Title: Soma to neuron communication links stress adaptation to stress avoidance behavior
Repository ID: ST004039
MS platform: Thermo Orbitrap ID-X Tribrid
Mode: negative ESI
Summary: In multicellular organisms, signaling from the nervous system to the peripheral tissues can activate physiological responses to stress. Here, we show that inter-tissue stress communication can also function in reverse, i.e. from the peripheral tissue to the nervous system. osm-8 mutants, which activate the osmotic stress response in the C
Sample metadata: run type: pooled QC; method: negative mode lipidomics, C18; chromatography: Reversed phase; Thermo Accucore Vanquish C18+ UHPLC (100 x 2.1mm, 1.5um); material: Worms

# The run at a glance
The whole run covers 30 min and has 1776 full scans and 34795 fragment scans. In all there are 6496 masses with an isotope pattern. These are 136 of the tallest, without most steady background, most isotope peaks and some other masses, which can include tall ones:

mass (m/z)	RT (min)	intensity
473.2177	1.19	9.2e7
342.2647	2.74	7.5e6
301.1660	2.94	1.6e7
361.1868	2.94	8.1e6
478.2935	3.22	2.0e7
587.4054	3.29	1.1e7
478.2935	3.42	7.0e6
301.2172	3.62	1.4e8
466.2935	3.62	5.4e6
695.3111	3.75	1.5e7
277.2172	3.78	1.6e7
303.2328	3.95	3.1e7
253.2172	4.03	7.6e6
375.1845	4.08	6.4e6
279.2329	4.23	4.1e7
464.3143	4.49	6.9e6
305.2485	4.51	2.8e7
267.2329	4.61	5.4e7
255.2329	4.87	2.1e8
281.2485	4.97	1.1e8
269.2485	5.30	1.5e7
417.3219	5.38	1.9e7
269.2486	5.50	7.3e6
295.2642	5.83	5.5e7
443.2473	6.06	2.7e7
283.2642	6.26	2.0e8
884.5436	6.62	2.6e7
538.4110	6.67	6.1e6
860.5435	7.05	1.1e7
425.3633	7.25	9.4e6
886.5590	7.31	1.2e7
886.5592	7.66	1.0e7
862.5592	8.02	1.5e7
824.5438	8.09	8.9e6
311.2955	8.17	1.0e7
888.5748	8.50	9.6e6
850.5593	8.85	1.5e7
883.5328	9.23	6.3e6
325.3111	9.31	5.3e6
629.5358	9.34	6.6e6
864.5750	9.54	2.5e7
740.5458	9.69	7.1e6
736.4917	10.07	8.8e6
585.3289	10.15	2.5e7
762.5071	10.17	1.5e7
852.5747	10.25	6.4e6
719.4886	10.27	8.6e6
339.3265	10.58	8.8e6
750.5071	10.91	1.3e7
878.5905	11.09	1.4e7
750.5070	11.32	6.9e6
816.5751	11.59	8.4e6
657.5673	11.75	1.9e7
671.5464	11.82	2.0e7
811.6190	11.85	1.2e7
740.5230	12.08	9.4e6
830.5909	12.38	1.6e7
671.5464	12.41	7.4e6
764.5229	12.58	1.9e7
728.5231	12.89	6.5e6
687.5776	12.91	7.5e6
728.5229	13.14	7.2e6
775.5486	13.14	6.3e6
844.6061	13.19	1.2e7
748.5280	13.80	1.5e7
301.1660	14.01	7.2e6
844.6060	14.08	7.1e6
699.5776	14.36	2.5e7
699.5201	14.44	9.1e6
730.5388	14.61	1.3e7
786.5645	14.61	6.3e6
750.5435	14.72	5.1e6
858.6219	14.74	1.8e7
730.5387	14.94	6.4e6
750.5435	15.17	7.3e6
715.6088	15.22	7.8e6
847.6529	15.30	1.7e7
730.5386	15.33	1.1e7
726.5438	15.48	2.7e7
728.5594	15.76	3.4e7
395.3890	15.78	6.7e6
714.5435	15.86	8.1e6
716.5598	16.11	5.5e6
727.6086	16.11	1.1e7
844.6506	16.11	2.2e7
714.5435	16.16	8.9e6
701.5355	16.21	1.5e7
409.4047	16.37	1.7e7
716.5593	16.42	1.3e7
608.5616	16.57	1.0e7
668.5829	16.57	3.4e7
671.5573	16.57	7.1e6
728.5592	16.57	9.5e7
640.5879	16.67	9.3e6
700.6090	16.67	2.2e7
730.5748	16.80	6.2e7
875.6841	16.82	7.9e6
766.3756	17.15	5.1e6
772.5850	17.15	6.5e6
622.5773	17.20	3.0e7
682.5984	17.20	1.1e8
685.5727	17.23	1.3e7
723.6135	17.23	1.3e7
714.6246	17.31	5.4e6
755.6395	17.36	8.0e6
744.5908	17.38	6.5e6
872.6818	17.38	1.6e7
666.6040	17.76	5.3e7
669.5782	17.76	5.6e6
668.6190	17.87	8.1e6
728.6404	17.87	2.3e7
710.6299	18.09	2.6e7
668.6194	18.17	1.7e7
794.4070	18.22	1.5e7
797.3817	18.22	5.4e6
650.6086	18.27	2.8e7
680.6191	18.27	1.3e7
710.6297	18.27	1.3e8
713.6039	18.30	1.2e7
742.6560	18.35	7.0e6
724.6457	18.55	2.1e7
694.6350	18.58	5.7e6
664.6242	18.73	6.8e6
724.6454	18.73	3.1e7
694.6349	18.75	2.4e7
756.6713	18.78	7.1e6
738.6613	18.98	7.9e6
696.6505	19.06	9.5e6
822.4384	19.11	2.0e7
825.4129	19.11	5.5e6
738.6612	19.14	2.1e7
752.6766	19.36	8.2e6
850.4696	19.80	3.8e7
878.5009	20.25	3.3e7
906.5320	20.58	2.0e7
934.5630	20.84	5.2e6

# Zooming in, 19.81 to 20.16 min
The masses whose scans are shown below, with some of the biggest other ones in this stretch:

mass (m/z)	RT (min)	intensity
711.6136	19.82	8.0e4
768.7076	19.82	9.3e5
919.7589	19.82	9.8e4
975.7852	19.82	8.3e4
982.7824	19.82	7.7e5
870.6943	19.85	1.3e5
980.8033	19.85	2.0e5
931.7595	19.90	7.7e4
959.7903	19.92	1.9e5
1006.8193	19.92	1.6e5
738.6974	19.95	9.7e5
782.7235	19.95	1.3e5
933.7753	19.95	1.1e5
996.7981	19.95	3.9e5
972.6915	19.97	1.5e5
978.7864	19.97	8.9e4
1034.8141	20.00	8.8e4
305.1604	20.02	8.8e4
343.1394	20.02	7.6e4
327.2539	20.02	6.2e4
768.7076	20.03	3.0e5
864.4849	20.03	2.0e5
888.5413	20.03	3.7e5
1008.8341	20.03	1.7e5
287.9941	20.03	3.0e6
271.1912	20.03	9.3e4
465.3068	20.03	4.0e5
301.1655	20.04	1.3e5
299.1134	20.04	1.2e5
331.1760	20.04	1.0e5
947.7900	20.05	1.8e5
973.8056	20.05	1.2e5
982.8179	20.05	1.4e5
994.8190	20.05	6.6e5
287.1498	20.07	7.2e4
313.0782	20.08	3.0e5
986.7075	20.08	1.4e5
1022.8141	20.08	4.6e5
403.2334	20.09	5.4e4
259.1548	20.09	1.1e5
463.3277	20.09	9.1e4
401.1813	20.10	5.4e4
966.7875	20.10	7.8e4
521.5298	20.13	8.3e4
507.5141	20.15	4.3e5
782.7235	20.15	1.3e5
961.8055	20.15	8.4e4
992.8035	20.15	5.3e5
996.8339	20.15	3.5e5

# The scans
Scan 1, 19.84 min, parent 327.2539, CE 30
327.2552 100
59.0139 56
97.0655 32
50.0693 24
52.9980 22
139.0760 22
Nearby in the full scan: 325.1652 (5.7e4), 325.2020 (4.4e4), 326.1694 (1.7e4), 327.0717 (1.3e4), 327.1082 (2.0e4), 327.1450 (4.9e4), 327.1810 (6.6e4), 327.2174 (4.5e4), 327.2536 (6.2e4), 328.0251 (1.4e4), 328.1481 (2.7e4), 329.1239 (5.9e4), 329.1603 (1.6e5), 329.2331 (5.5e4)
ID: Composition C19H35O4-; not identified further.
Peaks: 327.2552: C19H35O4- (precursor) | 139.0760: C8H11O2- | 97.0655: C6H9O- | 59.0139: C2H3O2-

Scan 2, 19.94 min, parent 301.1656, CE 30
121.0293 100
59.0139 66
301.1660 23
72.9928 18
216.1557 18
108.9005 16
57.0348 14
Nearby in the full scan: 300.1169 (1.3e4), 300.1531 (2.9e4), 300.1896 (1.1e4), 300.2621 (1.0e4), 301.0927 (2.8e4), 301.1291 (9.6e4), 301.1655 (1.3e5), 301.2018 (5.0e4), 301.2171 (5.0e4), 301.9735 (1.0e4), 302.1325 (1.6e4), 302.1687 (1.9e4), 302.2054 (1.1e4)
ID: Composition C15H25O6-; not identified further.
Peaks: 301.1660: C15H25O6- (precursor) | 121.0293: C7H5O2- | 72.9928: C2HO3- | 59.0139: C2H3O2- | 57.0348: C3H5O-

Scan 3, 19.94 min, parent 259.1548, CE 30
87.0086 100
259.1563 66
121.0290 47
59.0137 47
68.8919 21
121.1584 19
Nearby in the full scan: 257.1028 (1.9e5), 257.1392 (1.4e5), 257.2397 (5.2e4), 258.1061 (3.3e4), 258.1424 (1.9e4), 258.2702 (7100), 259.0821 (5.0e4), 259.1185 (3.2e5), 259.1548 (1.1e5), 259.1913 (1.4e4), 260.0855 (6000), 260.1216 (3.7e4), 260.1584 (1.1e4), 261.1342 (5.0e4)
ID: Composition C13H23O5-; not identified further.
Peaks: 259.1563: C13H23O5- (precursor) | 121.0290: C7H5O2- | 87.0086: C3H3O3- | 59.0137: C2H3O2-

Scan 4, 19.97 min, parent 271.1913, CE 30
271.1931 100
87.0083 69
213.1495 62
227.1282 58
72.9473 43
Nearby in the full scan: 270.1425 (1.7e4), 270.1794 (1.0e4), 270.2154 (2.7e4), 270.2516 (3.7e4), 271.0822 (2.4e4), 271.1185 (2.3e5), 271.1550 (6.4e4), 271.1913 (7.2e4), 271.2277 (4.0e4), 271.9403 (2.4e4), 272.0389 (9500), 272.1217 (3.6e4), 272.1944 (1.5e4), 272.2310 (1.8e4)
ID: Composition C15H27O4-; not identified further.
Peaks: 271.1931: C15H27O4- (precursor) | 227.1282: C12H19O4- | 213.1495: C12H21O3- | 87.0083: C3H3O3-

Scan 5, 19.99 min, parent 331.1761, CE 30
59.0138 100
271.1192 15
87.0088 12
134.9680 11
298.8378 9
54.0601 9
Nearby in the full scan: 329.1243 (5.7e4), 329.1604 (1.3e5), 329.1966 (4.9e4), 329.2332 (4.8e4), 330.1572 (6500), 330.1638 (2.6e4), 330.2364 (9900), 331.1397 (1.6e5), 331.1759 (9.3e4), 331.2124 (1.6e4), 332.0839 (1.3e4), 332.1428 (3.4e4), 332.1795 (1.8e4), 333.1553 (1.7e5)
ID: Composition C16H27O7-; not identified further.
Peaks: 271.1192: C13H19O6- | 87.0088: C3H3O3- | 59.0138: C2H3O2-

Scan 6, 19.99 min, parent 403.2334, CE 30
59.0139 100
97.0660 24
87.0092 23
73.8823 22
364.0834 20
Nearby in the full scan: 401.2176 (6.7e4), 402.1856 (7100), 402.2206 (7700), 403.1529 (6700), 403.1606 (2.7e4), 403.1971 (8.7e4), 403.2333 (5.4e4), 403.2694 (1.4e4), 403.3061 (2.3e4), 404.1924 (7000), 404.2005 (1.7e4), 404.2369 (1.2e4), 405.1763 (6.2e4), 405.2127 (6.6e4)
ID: Composition C20H35O8-; not identified further.
Peaks: 97.0660: C6H9O- | 87.0092: C3H3O3- | 59.0139: C2H3O2-

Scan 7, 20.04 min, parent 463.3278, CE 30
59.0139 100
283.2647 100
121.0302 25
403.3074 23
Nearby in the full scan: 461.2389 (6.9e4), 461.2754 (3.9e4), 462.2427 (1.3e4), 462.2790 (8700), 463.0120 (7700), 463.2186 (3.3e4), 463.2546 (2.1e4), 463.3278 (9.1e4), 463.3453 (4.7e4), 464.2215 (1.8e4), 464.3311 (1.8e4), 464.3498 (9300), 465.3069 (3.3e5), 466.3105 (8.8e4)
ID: Composition C24H47O8-; not identified further. Another ion of the same compound would help confirm this.
Peaks: 403.3074: C22H43O6- | 283.2647: C18H35O2- | 121.0302: C7H5O2- | 59.0139: C2H3O2-

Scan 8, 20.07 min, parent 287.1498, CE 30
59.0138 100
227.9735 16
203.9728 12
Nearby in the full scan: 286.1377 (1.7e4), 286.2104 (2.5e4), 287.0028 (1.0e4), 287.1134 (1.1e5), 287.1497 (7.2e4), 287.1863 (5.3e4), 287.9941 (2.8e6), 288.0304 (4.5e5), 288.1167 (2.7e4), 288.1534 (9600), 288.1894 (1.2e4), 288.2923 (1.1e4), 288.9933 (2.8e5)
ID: Tentative composition C14H23O6-. The spectrum may be mixed.
Peaks: 59.0138: C2H3O2-

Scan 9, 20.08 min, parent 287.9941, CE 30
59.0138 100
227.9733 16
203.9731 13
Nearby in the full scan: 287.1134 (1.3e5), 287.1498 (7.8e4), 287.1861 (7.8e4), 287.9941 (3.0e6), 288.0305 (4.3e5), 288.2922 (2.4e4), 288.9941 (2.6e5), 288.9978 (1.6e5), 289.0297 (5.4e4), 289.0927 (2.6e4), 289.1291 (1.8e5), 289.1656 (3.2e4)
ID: Neutral losses: C2H4O2 to 227.9733. Candidate ion formulas, none certain: C8H8N3O5P2- 0.65. If right, neutral C8H9N3O5P2, [M-H]-. Under C8H8N3O5P2-: fragment formulas: 227.9733 C6H4N3O3P2-, 203.9731 C4H4N3O3P2-, 59.0138 C2H3O2-. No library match.

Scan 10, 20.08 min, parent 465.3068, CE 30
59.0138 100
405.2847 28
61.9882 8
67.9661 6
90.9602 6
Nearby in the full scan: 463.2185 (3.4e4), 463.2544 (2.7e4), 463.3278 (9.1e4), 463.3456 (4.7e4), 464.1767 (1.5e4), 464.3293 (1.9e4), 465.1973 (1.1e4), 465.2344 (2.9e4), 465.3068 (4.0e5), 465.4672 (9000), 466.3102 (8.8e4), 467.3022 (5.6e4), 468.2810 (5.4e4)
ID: Candidate ion formulas, none certain: C23H45O9- 0.81. If right, neutral C23H46O9, [M-H]-. Under C23H45O9-: fragment formulas: 405.2847 C21H41O7-, 59.0138 C2H3O2-. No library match.

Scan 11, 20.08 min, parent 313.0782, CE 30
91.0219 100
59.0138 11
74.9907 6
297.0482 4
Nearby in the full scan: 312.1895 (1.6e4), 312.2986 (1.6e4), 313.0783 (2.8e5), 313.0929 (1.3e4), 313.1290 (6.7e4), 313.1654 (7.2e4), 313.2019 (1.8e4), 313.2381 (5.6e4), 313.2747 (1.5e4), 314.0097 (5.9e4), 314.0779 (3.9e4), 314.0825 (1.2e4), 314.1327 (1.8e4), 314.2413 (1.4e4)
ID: Candidate ion formulas, none certain: C11H21O6S2- 0.53. If right, neutral C11H22O6S2, [M-H]-. Under C11H21O6S2-: peaks explained: 91.0219 C3H7OS-, 74.9907 C2H3OS-, 59.0138 C2H3O2-. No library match.

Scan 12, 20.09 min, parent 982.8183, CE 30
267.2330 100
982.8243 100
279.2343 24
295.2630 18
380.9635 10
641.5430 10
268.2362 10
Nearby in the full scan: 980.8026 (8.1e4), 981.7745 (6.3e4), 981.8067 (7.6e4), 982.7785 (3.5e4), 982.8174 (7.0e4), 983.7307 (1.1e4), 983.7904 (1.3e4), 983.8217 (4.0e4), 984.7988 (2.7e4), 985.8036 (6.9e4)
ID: A weak lead: PE 53:1, C58H114NO8P, [M-H]-.
Peaks: 982.8243: C58H113NO8P- (precursor) | 267.2330: C17H31O2-

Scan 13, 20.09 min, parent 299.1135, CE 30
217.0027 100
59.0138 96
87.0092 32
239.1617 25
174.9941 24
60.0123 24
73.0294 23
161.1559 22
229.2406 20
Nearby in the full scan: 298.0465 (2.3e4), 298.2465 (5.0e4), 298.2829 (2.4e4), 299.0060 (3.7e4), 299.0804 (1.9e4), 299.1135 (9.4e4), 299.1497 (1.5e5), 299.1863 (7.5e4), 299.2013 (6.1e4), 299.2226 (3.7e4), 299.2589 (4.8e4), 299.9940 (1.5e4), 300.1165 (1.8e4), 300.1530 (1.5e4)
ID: Tentative composition C14H19O7-. This scan alone may not settle the call. The spectrum may be mixed.

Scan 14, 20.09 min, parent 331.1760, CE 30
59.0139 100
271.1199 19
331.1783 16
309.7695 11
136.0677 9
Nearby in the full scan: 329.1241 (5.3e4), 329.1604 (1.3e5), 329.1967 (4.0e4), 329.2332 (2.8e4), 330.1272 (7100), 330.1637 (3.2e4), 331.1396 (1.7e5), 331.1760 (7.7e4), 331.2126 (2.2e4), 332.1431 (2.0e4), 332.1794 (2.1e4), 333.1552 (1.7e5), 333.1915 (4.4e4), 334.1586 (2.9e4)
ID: Tentative composition C16H27O7-. The spectrum may be mixed.
Peaks: 331.1783: C16H27O7- (precursor) | 59.0139: C2H3O2-

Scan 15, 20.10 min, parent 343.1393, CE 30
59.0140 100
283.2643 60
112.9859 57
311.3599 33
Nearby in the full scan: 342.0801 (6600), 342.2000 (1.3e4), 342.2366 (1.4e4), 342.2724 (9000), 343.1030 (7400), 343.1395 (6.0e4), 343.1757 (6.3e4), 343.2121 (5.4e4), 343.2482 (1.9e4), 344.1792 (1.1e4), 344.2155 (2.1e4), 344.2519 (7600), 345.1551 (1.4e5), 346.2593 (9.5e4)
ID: Tentative composition C16H23O8-. This scan alone may not settle the call. Much of the strong signal is not assigned to this ion. The spectrum may be mixed.

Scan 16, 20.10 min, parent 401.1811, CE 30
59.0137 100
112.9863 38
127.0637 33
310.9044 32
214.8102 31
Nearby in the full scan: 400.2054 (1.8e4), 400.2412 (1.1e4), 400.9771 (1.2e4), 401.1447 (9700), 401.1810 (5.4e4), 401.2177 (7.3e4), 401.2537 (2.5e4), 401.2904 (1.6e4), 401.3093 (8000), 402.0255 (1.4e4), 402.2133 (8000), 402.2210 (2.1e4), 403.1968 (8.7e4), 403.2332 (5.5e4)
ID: Composition C19H29O9-; not identified further. This scan alone may not settle the call. Much of the strong signal is not assigned to this ion. The spectrum may be mixed.

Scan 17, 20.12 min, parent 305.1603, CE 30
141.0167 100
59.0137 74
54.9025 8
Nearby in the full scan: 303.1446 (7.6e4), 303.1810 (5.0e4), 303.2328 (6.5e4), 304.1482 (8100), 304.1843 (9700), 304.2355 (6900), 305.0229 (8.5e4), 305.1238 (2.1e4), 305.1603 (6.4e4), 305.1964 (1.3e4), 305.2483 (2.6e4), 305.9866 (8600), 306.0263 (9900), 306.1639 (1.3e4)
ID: Tentative composition C14H25O7-. Much of the strong signal is not assigned to this ion. The spectrum may be mixed.

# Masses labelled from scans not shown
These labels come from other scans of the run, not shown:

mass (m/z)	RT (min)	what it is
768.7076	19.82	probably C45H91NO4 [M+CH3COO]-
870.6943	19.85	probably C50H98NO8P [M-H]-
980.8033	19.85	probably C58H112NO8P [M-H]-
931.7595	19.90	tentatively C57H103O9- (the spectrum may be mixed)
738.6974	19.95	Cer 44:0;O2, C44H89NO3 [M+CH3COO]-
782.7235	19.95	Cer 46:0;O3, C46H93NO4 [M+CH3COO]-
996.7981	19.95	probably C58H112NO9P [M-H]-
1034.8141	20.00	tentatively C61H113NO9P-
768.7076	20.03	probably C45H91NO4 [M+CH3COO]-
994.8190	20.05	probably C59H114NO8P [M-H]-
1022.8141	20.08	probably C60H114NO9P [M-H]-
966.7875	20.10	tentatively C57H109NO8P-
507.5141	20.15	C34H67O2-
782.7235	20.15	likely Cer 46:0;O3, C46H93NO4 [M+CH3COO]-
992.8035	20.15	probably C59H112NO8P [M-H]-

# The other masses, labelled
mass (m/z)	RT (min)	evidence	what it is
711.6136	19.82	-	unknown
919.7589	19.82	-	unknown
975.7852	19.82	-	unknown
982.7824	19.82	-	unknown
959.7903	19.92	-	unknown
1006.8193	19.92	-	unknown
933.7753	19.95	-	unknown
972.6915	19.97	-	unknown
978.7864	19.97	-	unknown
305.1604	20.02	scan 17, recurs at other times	tentatively C14H25O7- (the spectrum may be mixed) (perhaps background, or a peak's tail)
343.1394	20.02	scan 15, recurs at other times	tentatively C16H23O8- (the spectrum may be mixed) (perhaps background, or a peak's tail)
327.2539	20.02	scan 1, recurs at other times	C19H35O4- (perhaps background, or a peak's tail)
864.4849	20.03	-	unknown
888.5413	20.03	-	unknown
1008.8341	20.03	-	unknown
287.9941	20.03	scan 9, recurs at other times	unknown (perhaps background, or a peak's tail)
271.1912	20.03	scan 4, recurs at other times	C15H27O4- (perhaps background, or a peak's tail)
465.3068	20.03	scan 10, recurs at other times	unknown (perhaps background, or a peak's tail)
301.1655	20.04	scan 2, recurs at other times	C15H25O6- (perhaps background, or a peak's tail)
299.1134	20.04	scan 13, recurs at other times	tentatively C14H19O7- (the spectrum may be mixed) (perhaps background, or a peak's tail)
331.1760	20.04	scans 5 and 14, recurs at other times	C16H27O7- (perhaps background, or a peak's tail)
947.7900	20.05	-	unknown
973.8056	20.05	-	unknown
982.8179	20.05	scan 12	tentatively PE 53:1, C58H114NO8P [M-H]-
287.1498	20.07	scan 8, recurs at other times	tentatively C14H23O6- (the spectrum may be mixed) (perhaps background, or a peak's tail)
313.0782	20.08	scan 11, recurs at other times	unknown (perhaps background, or a peak's tail)
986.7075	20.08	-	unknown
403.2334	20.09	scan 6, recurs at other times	C20H35O8- (perhaps background, or a peak's tail)
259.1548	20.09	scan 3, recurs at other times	C13H23O5- (perhaps background, or a peak's tail)
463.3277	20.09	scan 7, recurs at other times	probably C24H47O8- (perhaps background, or a peak's tail)
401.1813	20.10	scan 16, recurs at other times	probably C19H29O9- (the spectrum may be mixed) (perhaps background, or a peak's tail)
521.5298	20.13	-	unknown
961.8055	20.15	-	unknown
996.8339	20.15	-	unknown